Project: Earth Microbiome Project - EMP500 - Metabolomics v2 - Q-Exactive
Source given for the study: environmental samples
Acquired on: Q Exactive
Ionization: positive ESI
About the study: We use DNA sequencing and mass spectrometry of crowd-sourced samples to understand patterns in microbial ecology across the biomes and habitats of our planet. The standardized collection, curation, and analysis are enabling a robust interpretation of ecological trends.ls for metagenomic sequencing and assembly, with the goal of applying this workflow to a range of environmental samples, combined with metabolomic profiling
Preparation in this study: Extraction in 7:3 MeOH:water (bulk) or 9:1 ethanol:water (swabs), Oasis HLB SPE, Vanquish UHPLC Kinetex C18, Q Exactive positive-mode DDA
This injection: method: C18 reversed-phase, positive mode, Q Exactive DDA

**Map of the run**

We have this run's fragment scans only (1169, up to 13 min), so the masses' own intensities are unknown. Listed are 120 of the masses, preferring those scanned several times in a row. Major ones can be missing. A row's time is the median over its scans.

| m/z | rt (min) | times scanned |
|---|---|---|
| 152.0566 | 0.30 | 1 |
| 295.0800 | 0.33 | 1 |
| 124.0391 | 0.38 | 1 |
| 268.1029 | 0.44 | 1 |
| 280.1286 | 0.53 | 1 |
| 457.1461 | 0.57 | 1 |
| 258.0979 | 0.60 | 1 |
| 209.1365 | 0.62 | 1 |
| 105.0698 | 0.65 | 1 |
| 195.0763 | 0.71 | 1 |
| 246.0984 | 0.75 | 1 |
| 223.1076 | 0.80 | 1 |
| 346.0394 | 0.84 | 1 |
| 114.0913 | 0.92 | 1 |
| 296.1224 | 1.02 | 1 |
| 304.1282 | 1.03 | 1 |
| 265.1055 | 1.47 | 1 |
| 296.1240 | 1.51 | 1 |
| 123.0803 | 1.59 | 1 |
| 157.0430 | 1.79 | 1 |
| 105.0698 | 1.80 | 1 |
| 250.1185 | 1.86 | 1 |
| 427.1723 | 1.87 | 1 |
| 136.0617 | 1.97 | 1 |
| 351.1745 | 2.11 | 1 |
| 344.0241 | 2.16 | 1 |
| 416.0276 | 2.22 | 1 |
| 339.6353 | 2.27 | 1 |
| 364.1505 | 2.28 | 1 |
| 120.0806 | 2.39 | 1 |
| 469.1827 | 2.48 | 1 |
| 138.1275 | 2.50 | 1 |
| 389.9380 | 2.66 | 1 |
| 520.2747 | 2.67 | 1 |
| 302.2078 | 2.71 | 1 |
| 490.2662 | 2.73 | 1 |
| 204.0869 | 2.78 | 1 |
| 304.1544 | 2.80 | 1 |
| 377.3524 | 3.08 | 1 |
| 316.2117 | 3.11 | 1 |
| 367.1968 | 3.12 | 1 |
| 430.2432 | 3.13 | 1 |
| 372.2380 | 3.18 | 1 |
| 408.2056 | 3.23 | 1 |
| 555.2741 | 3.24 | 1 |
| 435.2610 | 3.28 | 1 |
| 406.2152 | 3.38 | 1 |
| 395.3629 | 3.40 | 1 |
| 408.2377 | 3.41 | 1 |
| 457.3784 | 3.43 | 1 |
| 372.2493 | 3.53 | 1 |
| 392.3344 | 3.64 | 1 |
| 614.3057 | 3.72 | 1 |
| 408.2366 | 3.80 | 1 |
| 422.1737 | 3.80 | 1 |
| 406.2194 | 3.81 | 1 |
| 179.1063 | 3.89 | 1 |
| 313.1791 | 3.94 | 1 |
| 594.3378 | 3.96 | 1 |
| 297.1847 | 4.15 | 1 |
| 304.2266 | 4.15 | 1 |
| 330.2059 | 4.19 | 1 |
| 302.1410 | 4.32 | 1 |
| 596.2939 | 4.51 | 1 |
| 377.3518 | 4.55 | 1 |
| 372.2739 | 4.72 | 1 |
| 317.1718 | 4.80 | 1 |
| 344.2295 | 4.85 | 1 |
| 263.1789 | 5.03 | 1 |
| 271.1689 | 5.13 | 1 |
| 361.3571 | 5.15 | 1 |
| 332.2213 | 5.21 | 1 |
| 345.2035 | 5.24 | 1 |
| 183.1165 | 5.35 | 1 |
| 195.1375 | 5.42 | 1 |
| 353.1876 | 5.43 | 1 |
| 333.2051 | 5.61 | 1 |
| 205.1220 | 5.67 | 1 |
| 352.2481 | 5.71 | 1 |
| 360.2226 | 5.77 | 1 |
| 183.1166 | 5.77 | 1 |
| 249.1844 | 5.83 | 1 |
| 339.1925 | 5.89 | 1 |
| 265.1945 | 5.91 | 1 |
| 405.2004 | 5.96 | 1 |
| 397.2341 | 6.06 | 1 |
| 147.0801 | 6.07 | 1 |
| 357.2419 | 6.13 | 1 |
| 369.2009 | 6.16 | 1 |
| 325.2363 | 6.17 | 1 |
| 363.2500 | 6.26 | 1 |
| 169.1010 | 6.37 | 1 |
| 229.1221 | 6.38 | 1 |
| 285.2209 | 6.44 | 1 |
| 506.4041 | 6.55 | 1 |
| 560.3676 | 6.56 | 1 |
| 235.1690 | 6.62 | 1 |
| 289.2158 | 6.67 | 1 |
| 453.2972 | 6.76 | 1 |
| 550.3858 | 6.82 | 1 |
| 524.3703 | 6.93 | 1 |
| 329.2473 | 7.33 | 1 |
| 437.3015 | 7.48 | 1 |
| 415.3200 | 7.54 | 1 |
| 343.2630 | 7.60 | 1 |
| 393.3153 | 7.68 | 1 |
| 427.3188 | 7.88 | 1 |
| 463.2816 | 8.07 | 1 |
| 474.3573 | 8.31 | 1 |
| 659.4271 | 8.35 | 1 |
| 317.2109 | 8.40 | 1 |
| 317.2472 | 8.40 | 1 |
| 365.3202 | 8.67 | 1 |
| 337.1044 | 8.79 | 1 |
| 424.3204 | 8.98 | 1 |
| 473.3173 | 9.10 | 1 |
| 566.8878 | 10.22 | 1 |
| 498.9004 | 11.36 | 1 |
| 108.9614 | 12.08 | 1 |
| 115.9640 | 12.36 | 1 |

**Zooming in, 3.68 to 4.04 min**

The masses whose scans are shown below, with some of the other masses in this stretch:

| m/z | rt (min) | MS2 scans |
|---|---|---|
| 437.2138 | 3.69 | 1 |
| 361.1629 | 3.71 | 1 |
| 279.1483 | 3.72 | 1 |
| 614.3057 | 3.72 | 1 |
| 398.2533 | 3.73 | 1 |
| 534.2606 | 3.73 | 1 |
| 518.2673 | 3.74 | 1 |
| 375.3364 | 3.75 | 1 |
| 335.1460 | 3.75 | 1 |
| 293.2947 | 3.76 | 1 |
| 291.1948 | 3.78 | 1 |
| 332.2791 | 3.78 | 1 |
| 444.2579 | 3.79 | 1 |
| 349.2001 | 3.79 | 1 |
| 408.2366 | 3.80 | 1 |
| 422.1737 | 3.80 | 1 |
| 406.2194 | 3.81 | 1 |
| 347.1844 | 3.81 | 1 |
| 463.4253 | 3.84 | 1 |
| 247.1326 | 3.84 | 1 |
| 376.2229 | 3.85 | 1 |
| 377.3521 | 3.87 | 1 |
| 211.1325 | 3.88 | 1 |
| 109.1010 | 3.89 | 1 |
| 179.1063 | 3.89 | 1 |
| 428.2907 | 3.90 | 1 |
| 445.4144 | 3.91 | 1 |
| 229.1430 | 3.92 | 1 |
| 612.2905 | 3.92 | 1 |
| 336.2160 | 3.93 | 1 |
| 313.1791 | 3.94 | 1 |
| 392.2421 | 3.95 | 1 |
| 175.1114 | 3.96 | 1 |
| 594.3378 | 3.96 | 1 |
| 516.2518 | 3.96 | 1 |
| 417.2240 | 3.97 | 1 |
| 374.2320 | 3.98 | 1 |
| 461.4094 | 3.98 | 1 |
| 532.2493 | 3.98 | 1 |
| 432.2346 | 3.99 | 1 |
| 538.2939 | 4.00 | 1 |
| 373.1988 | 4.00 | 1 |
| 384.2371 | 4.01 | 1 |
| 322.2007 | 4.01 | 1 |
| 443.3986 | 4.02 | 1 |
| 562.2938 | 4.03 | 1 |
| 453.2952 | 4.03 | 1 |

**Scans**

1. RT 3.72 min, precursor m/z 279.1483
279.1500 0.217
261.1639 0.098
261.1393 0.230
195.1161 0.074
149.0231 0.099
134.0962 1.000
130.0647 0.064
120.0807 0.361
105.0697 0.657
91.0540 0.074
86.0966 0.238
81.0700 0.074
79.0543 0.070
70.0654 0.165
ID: [M+H]+ of C18H18N2O; best candidate, uncertain: 1-(1H-indol-3-yl)-2-(2-phenylethylamino)ethanone, O=C(CNCCc1ccccc1)c1c[nH]c2ccccc12. This scan alone may not settle the call.
Peak formulas, by exact mass:
- 279.1500 = C18H19N2O+ precursor
- 195.1161 = C15H15+ (C3H4N2O lost)
- 134.0962 = C9H12N+ (C9H7NO lost)
- 130.0647 = C9H8N+ (C9H11NO lost)
- 120.0807 = C8H10N+ (C10H9NO lost)
- 105.0697 = C8H9+ (C10H10N2O lost)
- 91.0540 = C7H7+ (C11H12N2O lost)
- 86.0966 = C5H12N+ (C13H7NO lost)
- 81.0700 = C6H9+ (C12H10N2O lost)
- 79.0543 = C6H7+
- 70.0654 = C4H8N+
Chance of each structure for C18H18N2O [M+H]+:
- 1-(1H-indol-3-yl)-2-(2-phenylethylamino)ethanone, O=C(CNCCc1ccccc1)c1c[nH]c2ccccc12, p=52%
- other, p=48%

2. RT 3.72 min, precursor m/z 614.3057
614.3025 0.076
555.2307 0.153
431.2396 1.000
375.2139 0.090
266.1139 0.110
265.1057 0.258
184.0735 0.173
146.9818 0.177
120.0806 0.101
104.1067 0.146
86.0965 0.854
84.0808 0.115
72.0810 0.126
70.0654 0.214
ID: Ion C28H50NNaO10P+, likely [M+Na]+ of C28H50NO10P; structure open. Likely class: Fatty Acyls.
Peak formulas, by exact mass:
- 614.3025 = C28H50NNaO10P+ precursor
- 555.2307 = C25H41NaO10P+ (C3H9N lost)
- 146.9818 = C2H5NaO4P+
- 120.0806 = C8H10N+
- 104.1067 = C5H14NO+
- 86.0965 = C5H12N+
- 84.0808 = C5H10N+
- 72.0810 = C4H10N+
- 70.0654 = C4H8N+
Chance of each structure for C28H50NO10P [M+Na]+:
- 2-(prostaglandin E2)-glycero-3-phosphocholine, CCCCCC(O)C=CC1C(O)CC(=O)C1CC=CCCCC(=O)OC(CO)COP(=O)([O-])OCC[N+](C)(C)C, p=6%
- 2-(prostaglandin H2)-glycero-3-phosphocholine, CCCCCC(O)C=CC1C2CC(OO2)C1CC=CCCCC(=O)OC(CO)COP(=O)([O-])OCC[N+](C)(C)C, p=5%
- other, p=89%

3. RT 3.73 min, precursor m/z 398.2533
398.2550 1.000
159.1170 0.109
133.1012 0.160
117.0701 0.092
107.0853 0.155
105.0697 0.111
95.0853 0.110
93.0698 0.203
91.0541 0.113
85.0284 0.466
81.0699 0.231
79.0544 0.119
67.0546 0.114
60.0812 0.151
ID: Fragments are those of a acylcarnitine. Mass fits CAR 14:3;O2, C21H35NO6, as [M+H]+.
Peak formulas, by exact mass:
- 398.2550 = C21H36NO6+ precursor
- 159.1170 = C12H15+
- 133.1012 = C10H13+
- 117.0701 = C9H9+
- 107.0853 = C8H11+
- 105.0697 = C8H9+
- 95.0853 = C7H11+
- 93.0698 = C7H9+
- 91.0541 = C7H7+
- 85.0284 = C4H5O2+
- 81.0699 = C6H9+
- 79.0544 = C6H7+
- 67.0546 = C5H7+
- 60.0812 = C3H10N+

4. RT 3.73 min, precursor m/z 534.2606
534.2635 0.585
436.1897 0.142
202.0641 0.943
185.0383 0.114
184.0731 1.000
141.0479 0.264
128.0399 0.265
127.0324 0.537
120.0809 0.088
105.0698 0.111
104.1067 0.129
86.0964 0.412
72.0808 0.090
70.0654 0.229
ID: By mass alone: 120.0809 C8H10N+, 105.0698 C8H9+, 104.1067 C5H14NO+, 86.0964 C5H12N+, 72.0808 C4H10N+, 70.0654 C4H8N+. Possible markers: 70.0654 (proline immonium). Ranked ion formulas (unconfirmed): C25H41N3NaO6S+, score 0.32. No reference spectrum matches.

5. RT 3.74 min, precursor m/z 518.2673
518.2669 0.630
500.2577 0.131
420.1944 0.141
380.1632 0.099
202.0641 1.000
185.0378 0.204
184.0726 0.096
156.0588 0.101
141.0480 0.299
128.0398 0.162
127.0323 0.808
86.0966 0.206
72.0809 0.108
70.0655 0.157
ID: Neutral losses: H2O to 500.2577. Ranked ion formulas (unconfirmed): C27H40N3O5S+, score 0.67. If right, neutral C27H39N3O5S, [M+H]+. If C27H40N3O5S+: fragments: 500.2577 C27H38N3O4S+, 420.1944 C21H30N3O4S+, 380.1632 C18H26N3O4S+, 156.0588 C6H10N3S+, 141.0480 C6H9N2S+, 127.0323 C5H7N2S+, 86.0966 C5H12N+, 72.0809 C4H10N+, 70.0655 C4H8N+. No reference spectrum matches.

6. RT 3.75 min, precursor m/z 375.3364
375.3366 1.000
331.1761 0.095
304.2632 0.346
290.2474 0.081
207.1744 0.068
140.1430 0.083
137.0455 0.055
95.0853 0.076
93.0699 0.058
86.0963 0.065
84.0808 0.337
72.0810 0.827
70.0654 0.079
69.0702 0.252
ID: Ion C24H43N2O+, likely [M+H]+ of C24H42N2O; structure open.
Peak formulas, by exact mass:
- 375.3366 = C24H43N2O+ precursor
- 304.2632 = C20H34NO+ (C4H9N lost)
- 290.2474 = C19H32NO+ (C5H11N lost)
- 207.1744 = C14H23O+ (C10H20N2 lost)
- 140.1430 = C9H18N+
- 95.0853 = C7H11+
- 93.0699 = C7H9+
- 86.0963 = C5H12N+
- 84.0808 = C5H10N+
- 72.0810 = C4H10N+
- 70.0654 = C4H8N+
- 69.0702 = C5H9+

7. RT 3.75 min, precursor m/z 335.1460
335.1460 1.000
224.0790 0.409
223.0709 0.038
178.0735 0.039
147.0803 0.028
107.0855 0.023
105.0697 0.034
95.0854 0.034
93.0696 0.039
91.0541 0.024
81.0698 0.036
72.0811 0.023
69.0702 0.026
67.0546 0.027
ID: Ion formula C16H24NaO6+; adduct and structure open. This scan alone may not settle the call.

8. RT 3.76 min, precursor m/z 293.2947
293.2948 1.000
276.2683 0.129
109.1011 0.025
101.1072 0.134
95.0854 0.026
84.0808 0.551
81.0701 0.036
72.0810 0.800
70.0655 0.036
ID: [M+H]+ of C19H36N2; best candidate, uncertain: CC(C)=CCCC(C)=CCCC(C)=CCNCCCCN.
Peak formulas, by exact mass:
- 293.2948 = C19H37N2+ precursor
- 276.2683 = C19H34N+ (NH3 lost)
- 101.1072 = C5H13N2+ (C14H24 lost)
- 84.0808 = C5H10N+
- 81.0701 = C6H9+
- 72.0810 = C4H10N+
- 70.0655 = C4H8N+
Chance of each structure for C19H36N2 [M+H]+:
- CC(C)=CCCC(C)=CCCC(C)=CCNCCCCN, p=64%
- other, p=36%

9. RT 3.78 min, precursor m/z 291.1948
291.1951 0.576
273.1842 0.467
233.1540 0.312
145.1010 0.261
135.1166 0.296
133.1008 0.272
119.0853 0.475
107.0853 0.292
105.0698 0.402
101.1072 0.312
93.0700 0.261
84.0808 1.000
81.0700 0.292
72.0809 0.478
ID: Neutral losses: H2O to 273.1842. By mass alone: 145.1010 C11H13+, 135.1166 C10H15+, 133.1008 C10H13+, 119.0853 C9H11+, 107.0853 C8H11+, 105.0698 C8H9+, 101.1072 C5H13N2+, 93.0700 C7H9+, 84.0808 C5H10N+, 81.0700 C6H9+, 72.0809 C4H10N+. Possible markers: 84.0808 (lysine or pipecolate immonium). No confident formula. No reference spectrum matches.

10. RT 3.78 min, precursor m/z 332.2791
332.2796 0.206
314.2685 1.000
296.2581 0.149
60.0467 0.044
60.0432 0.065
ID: Neutral losses: H2O to 314.2685, 2 H2O to 296.2581. Ranked ion formulas (unconfirmed): C18H38NO4+, score 0.93. If right, neutral C18H37NO4, [M+H]+. If C18H38NO4+: peaks explained: 314.2685 C18H36NO3+, 296.2581 C18H34NO2+. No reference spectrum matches.

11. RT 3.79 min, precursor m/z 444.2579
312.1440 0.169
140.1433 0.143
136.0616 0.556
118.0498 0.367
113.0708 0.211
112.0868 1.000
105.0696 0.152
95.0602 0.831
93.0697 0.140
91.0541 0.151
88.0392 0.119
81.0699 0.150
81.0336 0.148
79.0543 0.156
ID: By mass alone: 140.1433 C9H18N+, 136.0616 C5H6N5+, 118.0498 C4H8NO3+, 113.0708 C5H9N2O+, 112.0868 C5H10N3+, 105.0696 C8H9+, 95.0602 C5H7N2+, 93.0697 C7H9+, 91.0541 C7H7+, 88.0392 C3H6NO2+, 81.0699 C6H9+, 81.0336 C5H5O+, 79.0543 C6H7+. Possible markers: 136.0616 (protonated adenine), 91.0541 (benzyl or tropylium). No confident formula. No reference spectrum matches.

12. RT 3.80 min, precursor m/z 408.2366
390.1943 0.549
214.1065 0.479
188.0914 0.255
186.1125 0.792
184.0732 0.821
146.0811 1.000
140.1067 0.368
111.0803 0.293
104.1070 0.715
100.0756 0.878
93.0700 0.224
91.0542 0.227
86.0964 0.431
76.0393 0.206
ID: By mass alone: 146.0811 C6H12NO3+, 140.1067 C8H14NO+, 111.0803 C7H11O+, 104.1070 C5H14NO+, 100.0756 C5H10NO+, 93.0700 C7H9+, 91.0542 C7H7+, 86.0964 C5H12N+, 76.0393 C2H6NO2+. Possible markers: 104.1070 (choline), 91.0542 (benzyl or tropylium). Ranked ion formulas (unconfirmed): C22H34NO6+, score 0.35. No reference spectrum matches.

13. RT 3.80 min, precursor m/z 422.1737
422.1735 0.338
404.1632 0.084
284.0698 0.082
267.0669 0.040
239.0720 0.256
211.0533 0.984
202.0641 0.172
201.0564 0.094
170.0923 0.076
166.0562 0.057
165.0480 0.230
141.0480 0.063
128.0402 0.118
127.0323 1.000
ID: Ranked ion formulas (unconfirmed): C20H28N3O5S+, score 0.88. If right, neutral C20H27N3O5S, [M+H]+. If C20H28N3O5S+: assigned ions: 404.1632 C20H26N3O4S+, 284.0698 C11H14N3O4S+, 170.0923 C7H12N3O2+, 165.0480 C8H9N2S+, 141.0480 C6H9N2S+, 127.0323 C5H7N2S+. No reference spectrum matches.

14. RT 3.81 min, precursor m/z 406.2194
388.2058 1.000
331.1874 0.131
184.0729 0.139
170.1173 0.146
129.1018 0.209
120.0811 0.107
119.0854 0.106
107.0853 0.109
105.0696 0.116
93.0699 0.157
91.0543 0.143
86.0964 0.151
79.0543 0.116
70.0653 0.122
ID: Neutral losses: C2H5NO2 to 331.1874. By mass alone: 170.1173 C9H16NO2+, 129.1018 C6H13N2O+, 120.0811 C8H10N+, 119.0854 C9H11+, 107.0853 C8H11+, 105.0696 C8H9+, 93.0699 C7H9+, 91.0543 C7H7+, 86.0964 C5H12N+, 79.0543 C6H7+, 70.0653 C4H8N+. No confident formula. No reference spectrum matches.

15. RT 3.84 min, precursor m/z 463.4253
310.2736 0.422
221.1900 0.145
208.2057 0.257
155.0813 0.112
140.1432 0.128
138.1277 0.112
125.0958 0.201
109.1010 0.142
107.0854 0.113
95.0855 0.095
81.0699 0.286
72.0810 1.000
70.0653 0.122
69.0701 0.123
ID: Ion formula C29H55N2O2+; adduct and structure open.
Peak formulas, by exact mass:
- 310.2736 = C19H36NO2+ (C10H19N lost)
- 221.1900 = C15H25O+
- 208.2057 = C14H26N+
- 155.0813 = C7H11N2O2+
- 140.1432 = C9H18N+
- 138.1277 = C9H16N+
- 125.0958 = C8H13O+
- 109.1010 = C8H13+
- 107.0854 = C8H11+
- 95.0855 = C7H11+
- 81.0699 = C6H9+
- 72.0810 = C4H10N+
- 70.0653 = C4H8N+
- 69.0701 = C5H9+

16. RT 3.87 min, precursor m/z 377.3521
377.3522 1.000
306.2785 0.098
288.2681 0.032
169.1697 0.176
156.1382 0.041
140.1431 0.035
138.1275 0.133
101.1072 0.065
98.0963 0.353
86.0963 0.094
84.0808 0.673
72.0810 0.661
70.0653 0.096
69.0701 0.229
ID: Ion C24H45N2O+, likely [M+H]+ of C24H44N2O; structure open.
Peak formulas, by exact mass:
- 377.3522 = C24H45N2O+ precursor
- 306.2785 = C20H36NO+ (C4H9N lost)
- 288.2681 = C20H34N+ (C4H11NO lost)
- 169.1697 = C10H21N2+
- 156.1382 = C9H18NO+
- 140.1431 = C9H18N+
- 138.1275 = C9H16N+
- 101.1072 = C5H13N2+
- 98.0963 = C6H12N+
- 86.0963 = C5H12N+
- 84.0808 = C5H10N+
- 72.0810 = C4H10N+
- 70.0653 = C4H8N+
- 69.0701 = C5H9+

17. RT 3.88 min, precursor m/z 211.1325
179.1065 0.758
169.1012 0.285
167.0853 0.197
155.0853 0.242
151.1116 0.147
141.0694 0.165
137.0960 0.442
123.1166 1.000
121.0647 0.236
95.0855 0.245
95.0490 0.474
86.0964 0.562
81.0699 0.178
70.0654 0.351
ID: Neutral losses: CH4O to 179.1065, C2H4O2 to 151.1116. By mass alone: 151.1116 C10H15O+, 137.0960 C9H13O+, 123.1166 C9H15+, 121.0647 C8H9O+, 95.0855 C7H11+, 95.0490 C6H7O+, 86.0964 C5H12N+, 81.0699 C6H9+. Possible markers: 86.0964 (leucine or isoleucine immonium). No confident formula. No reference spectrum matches.

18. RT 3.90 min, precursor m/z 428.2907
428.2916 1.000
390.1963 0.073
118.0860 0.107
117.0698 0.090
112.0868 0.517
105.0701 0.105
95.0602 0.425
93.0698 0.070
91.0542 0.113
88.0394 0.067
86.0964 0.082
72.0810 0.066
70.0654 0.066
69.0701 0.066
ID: Ion formula probably C25H38N3O3+.
Peak formulas, by exact mass:
- 428.2916 = C25H38N3O3+ precursor
- 118.0860 = C5H12NO2+
- 117.0698 = C9H9+
- 112.0868 = C5H10N3+
- 105.0701 = C8H9+
- 95.0602 = C5H7N2+
- 93.0698 = C7H9+
- 91.0542 = C7H7+
- 88.0394 = C3H6NO2+
- 86.0964 = C5H12N+
- 72.0810 = C4H10N+
- 70.0654 = C4H8N+
- 69.0701 = C5H9+

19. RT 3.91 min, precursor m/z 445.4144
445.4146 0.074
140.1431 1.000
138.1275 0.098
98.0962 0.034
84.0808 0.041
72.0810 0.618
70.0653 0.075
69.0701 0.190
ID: [M+H]+ of C29H52N2O; best candidate, uncertain: CC(C)=CCNCCCCN(CC=C(C)C)CC1C(C)=CCC2C(C)(C)C(O)CCC12C.
Peak formulas, by exact mass:
- 445.4146 = C29H53N2O+ precursor
- 140.1431 = C9H18N+
- 138.1275 = C9H16N+
- 84.0808 = C5H10N+
- 72.0810 = C4H10N+
- 70.0653 = C4H8N+
- 69.0701 = C5H9+
Chance of each structure for C29H52N2O [M+H]+:
- CC(C)=CCNCCCCN(CC=C(C)C)CC1C(C)=CCC2C(C)(C)C(O)CCC12C, p=58%
- other, p=42%

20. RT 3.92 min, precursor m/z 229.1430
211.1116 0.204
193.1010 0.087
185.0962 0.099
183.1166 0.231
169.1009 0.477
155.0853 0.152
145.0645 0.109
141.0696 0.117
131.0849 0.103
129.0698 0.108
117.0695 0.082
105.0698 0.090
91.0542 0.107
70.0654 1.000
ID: By mass alone: 70.0654 C4H8N+. Possible markers: 70.0654 (proline immonium). No confident formula. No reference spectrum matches.

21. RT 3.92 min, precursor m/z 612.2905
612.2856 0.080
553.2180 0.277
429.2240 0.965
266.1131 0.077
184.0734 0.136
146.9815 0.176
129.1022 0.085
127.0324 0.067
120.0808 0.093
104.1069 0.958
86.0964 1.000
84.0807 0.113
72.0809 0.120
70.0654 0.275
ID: Ion formula probably C28H48NNaO10P+.
Peak formulas, by exact mass:
- 612.2856 = C28H48NNaO10P+ precursor
- 553.2180 = C25H39NaO10P+ (C3H9N lost)
- 266.1131 = C8H22NNaO5P+
- 146.9815 = C2H5NaO4P+
- 120.0808 = C8H10N+
- 104.1069 = C5H14NO+
- 86.0964 = C5H12N+
- 84.0807 = C5H10N+
- 72.0809 = C4H10N+
- 70.0654 = C4H8N+

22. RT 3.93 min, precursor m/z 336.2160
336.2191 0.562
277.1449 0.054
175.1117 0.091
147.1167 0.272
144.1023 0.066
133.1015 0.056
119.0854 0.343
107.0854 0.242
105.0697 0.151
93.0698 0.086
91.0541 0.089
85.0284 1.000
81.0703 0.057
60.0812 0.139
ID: Ranked ion formulas (unconfirmed): C19H30NO4+, score 0.69. If C19H30NO4+: peaks explained: 175.1117 C12H15O+, 147.1167 C11H15+, 144.1023 C7H14NO2+, 133.1015 C10H13+, 119.0854 C9H11+, 107.0854 C8H11+, 105.0697 C8H9+, 93.0698 C7H9+, 91.0541 C7H7+, 85.0284 C4H5O2+, 81.0703 C6H9+, 60.0812 C3H10N+. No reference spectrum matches. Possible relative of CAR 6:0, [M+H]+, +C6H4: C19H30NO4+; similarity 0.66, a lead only.

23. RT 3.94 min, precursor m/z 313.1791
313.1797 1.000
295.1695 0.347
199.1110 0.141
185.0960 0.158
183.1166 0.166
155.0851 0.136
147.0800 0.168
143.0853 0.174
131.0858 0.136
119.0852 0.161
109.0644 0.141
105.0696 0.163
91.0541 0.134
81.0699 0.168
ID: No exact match. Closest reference: prostaglandin J2, CCCCCC(O)C=CC1=C(C=CCCCCC(=O)O)CCC1=O ([M+H-H2O]+ 317.2111), shifted by -4.0313 (-H4). (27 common, 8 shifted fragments) That gives C20H25O3+. The scaffold is a hypothesis.
Peak formulas, by exact mass:
- 313.1797 = C20H25O3+ precursor
- 295.1695 = C20H23O2+ (H2O lost)
- 185.0960 = C13H13O+ (C7H12O2 lost)
- 183.1166 = C14H15+ (C6H10O3 lost)
- 155.0851 = C12H11+ (C8H14O3 lost)
- 147.0800 = C10H11O+ (C10H14O2 lost)
- 143.0853 = C11H11+ (C9H14O3 lost)
- 131.0858 = C10H11+ (C10H14O3 lost)
- 119.0852 = C9H11+ (C11H14O3 lost)
- 105.0696 = C8H9+
- 91.0541 = C7H7+
- 81.0699 = C6H9+

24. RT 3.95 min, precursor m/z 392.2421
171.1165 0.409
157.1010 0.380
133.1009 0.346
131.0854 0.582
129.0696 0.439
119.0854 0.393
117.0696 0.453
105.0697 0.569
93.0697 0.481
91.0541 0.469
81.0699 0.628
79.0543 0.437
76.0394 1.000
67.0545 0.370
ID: A weak lead: FA 20:5;O2 amide of glycine, C22H33NO5, [M+H]+.
Peak formulas, by exact mass:
- 171.1165 = C13H15+
- 157.1010 = C12H13+
- 133.1009 = C10H13+
- 131.0854 = C10H11+
- 129.0696 = C10H9+
- 119.0854 = C9H11+
- 117.0696 = C9H9+
- 105.0697 = C8H9+
- 93.0697 = C7H9+
- 91.0541 = C7H7+
- 81.0699 = C6H9+
- 79.0543 = C6H7+
- 76.0394 = C2H6NO2+
- 67.0545 = C5H7+

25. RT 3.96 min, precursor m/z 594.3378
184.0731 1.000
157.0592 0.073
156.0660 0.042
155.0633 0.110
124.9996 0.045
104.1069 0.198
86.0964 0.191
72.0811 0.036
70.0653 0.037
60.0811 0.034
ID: By mass alone: 104.1069 C5H14NO+, 86.0964 C5H12N+. Possible markers: 104.1069 (choline). No confident formula. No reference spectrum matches.

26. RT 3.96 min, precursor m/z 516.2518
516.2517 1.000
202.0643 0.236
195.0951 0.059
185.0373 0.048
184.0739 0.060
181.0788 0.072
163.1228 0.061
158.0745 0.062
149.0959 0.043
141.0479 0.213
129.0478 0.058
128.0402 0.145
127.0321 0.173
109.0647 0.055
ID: Ranked ion formulas (unconfirmed): C27H38N3O5S+, score 0.50. If C27H38N3O5S+: fragments: 195.0951 C10H15N2S+, 185.0373 C7H9N2O2S+, 181.0788 C9H13N2S+, 163.1228 C10H15N2+, 158.0745 C6H12N3S+, 149.0959 C10H13O+, 141.0479 C6H9N2S+, 129.0478 C5H9N2S+, 127.0321 C5H7N2S+, 109.0647 C7H9O+. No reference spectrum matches.

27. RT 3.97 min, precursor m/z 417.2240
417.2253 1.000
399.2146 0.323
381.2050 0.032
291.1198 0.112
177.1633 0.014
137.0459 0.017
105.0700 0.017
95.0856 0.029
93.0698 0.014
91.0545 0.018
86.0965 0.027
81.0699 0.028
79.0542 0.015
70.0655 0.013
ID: Ion formula probably C22H34NaO6+.
Peak formulas, by exact mass:
- 417.2253 = C22H34NaO6+ precursor
- 399.2146 = C22H32NaO5+ (H2O lost)
- 291.1198 = C14H20NaO5+ (C8H14O lost)
- 177.1633 = C13H21+
- 105.0700 = C8H9+
- 95.0856 = C7H11+
- 93.0698 = C7H9+
- 91.0545 = C7H7+
- 81.0699 = C6H9+
- 79.0542 = C6H7+

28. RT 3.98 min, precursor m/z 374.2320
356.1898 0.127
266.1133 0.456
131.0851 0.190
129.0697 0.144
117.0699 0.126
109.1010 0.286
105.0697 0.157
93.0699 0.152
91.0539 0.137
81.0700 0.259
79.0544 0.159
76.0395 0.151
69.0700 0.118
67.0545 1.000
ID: Elutes with scan 24, and together they fit one molecule, C22H33NO5, as [M+H]+ there and [M+H-H2O]+ here. So this ion is probably C22H32NO4+.
Peak formulas, by exact mass:
- 131.0851 = C10H11+
- 129.0697 = C10H9+
- 117.0699 = C9H9+
- 109.1010 = C8H13+
- 105.0697 = C8H9+
- 93.0699 = C7H9+
- 91.0539 = C7H7+
- 81.0700 = C6H9+
- 79.0544 = C6H7+
- 76.0395 = C2H6NO2+
- 69.0700 = C5H9+
- 67.0545 = C5H7+

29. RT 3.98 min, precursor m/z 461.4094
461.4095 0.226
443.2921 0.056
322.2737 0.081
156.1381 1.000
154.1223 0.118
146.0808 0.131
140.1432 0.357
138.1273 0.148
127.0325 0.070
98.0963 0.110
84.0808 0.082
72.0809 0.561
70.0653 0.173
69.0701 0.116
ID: Ion formula C29H53N2O2+; adduct and structure open.
Peak formulas, by exact mass:
- 461.4095 = C29H53N2O2+ precursor
- 322.2737 = C20H36NO2+ (C9H17N lost)
- 156.1381 = C9H18NO+
- 154.1223 = C9H16NO+
- 140.1432 = C9H18N+
- 138.1273 = C9H16N+
- 98.0963 = C6H12N+
- 84.0808 = C5H10N+
- 72.0809 = C4H10N+
- 70.0653 = C4H8N+
- 69.0701 = C5H9+

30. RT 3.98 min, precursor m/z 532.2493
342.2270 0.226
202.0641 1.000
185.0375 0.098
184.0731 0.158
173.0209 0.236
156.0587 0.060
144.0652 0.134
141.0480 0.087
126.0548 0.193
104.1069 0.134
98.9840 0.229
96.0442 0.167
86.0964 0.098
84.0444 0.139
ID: By mass alone: 144.0652 C6H10NO3+, 126.0548 C6H8NO2+, 104.1069 C5H14NO+, 96.0442 C5H6NO+, 86.0964 C5H12N+, 84.0444 C4H6NO+. No confident formula. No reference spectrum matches.

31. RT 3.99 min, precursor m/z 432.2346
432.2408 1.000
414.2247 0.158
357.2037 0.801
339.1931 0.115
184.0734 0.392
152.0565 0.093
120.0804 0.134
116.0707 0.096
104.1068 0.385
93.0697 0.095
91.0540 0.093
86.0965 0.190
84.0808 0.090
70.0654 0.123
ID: Neutral losses: H2O to 414.2247, C2H5NO2 to 357.2037. By mass alone: 120.0804 C8H10N+, 116.0707 C5H10NO2+, 104.1068 C5H14NO+, 93.0697 C7H9+, 91.0540 C7H7+, 86.0965 C5H12N+, 84.0808 C5H10N+, 70.0654 C4H8N+. Possible markers: 120.0804 (phenylalanine immonium), 104.1068 (choline), 70.0654 (proline immonium). Ranked ion formulas (unconfirmed): C22H35NNaO6+, score 0.49. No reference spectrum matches.

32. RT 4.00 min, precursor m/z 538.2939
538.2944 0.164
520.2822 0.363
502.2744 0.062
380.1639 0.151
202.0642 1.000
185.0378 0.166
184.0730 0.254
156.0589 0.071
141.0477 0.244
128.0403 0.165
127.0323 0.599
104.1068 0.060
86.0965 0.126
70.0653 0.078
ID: Ion formula probably C27H44N3O6S+.
Peak formulas, by exact mass:
- 538.2944 = C27H44N3O6S+ precursor
- 520.2822 = C27H42N3O5S+ (H2O lost)
- 502.2744 = C27H40N3O4S+ (2 H2O lost)
- 380.1639 = C18H26N3O4S+ (C9H18O2 lost)
- 156.0589 = C6H10N3S+
- 141.0477 = C6H9N2S+
- 127.0323 = C5H7N2S+
- 104.1068 = C5H14NO+
- 86.0965 = C5H12N+
- 70.0653 = C4H8N+

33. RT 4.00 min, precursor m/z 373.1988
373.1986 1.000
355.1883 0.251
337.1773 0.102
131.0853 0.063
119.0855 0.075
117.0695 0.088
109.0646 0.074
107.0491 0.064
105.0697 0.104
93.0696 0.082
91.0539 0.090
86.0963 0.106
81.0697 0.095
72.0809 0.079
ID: Neutral losses: H2O to 355.1883, 2 H2O to 337.1773. By mass alone: 131.0853 C10H11+, 119.0855 C9H11+, 117.0695 C9H9+, 109.0646 C7H9O+, 107.0491 C7H7O+, 105.0697 C8H9+, 93.0696 C7H9+, 91.0539 C7H7+, 86.0963 C5H12N+, 81.0697 C6H9+, 72.0809 C4H10N+. Possible markers: 91.0539 (benzyl or tropylium). No confident formula. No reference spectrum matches.

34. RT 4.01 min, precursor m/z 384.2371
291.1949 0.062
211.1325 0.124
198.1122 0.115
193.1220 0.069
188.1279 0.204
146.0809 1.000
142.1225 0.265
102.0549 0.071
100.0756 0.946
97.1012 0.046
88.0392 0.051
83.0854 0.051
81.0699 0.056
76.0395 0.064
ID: Ion formula probably C20H34NO6+.
Peak formulas, by exact mass:
- 291.1949 = C18H27O3+ (C2H7NO3 lost)
- 211.1325 = C12H19O3+ (C8H15NO3 lost)
- 198.1122 = C10H16NO3+ (C10H18O3 lost)
- 193.1220 = C12H17O2+ (C8H17NO4 lost)
- 188.1279 = C9H18NO3+ (C11H16O3 lost)
- 146.0809 = C6H12NO3+
- 142.1225 = C8H16NO+
- 102.0549 = C4H8NO2+
- 100.0756 = C5H10NO+
- 97.1012 = C7H13+
- 88.0392 = C3H6NO2+
- 83.0854 = C6H11+
- 81.0699 = C6H9+
- 76.0395 = C2H6NO2+

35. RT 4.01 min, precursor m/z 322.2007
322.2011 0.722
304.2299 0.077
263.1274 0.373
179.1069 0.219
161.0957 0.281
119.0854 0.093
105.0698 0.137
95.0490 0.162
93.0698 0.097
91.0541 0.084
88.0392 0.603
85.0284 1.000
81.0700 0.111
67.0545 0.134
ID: Ion formula C18H28NO4+; adduct and structure open.
Peak formulas, by exact mass:
- 322.2011 = C18H28NO4+ precursor
- 263.1274 = C15H19O4+ (C3H9N lost)
- 179.1069 = C11H15O2+ (C7H13NO2 lost)
- 161.0957 = C11H13O+ (C7H15NO3 lost)
- 119.0854 = C9H11+
- 105.0698 = C8H9+
- 95.0490 = C6H7O+
- 93.0698 = C7H9+
- 91.0541 = C7H7+
- 88.0392 = C3H6NO2+
- 85.0284 = C4H5O2+
- 81.0700 = C6H9+
- 67.0545 = C5H7+

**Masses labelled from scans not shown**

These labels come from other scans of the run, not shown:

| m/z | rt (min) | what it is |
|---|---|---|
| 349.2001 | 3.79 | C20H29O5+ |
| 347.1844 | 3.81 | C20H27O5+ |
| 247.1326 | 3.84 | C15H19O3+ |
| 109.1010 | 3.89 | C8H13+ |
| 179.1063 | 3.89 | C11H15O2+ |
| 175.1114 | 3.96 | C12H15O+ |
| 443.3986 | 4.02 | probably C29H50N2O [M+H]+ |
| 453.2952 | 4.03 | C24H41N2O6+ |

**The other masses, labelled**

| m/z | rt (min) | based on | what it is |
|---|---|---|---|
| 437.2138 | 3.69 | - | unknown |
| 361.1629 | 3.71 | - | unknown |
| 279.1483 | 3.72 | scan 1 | tentatively 1-(1H-indol-3-yl)-2-(2-phenylethylamino)ethanone, C18H18N2O [M+H]+ |
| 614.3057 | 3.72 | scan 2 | probably C28H50NO10P [M+Na]+ |
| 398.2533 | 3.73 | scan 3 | CAR 14:3;O2, C21H35NO6 [M+H]+ |
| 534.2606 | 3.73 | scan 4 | unknown |
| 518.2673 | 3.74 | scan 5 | unknown |
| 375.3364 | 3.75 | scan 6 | probably C24H42N2O [M+H]+ |
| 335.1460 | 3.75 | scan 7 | probably C16H24NaO6+ |
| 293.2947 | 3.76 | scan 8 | tentatively CC(C)=CCCC(C)=CCCC(C)=CCNCCCCN, C19H36N2 [M+H]+ |
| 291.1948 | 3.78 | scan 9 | unknown |
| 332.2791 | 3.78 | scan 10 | unknown |
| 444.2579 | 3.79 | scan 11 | unknown |
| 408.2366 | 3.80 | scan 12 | unknown |
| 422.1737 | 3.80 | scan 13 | unknown |
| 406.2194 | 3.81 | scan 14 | unknown |
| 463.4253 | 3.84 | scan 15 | C29H55N2O2+ |
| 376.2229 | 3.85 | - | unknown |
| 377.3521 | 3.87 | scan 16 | probably C24H44N2O [M+H]+ |
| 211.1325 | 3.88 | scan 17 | unknown |
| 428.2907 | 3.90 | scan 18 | tentatively C25H38N3O3+ |
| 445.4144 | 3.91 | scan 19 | tentatively CC(C)=CCNCCCCN(CC=C(C)C)CC1C(C)=CCC2C(C)(C)C(O)CCC12C, C29H52N2O [M+H]+ |
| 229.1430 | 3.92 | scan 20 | unknown |
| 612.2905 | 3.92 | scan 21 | tentatively C28H48NNaO10P+ |
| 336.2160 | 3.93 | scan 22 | unknown |
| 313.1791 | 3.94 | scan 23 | C20H25O3+ |
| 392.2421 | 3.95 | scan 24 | tentatively FA 20:5;O2 amide of glycine, C22H33NO5 [M+H]+ |
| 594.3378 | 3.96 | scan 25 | unknown |
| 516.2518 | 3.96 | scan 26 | unknown |
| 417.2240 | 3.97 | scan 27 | tentatively C22H34NaO6+ |
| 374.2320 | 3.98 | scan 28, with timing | probably [M+H-H2O]+ of the molecule that gives 392.2421 (tentatively FA 20:5;O2 amide of glycine) |
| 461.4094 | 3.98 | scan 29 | C29H53N2O2+ |
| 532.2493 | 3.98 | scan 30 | unknown |
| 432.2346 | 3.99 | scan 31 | unknown |
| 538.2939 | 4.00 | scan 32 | tentatively C27H44N3O6S+ |
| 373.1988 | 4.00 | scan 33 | unknown |
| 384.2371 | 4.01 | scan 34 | tentatively C20H34NO6+ |
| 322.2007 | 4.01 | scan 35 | C18H28NO4+ |
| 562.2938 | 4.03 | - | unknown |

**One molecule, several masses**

- At 3.95 min, 2 masses probably come from one molecule, tentatively FA 20:5;O2 amide of glycine (C22H33NO5): 392.2421 [M+H]+ and 374.2320 [M+H-H2O]+.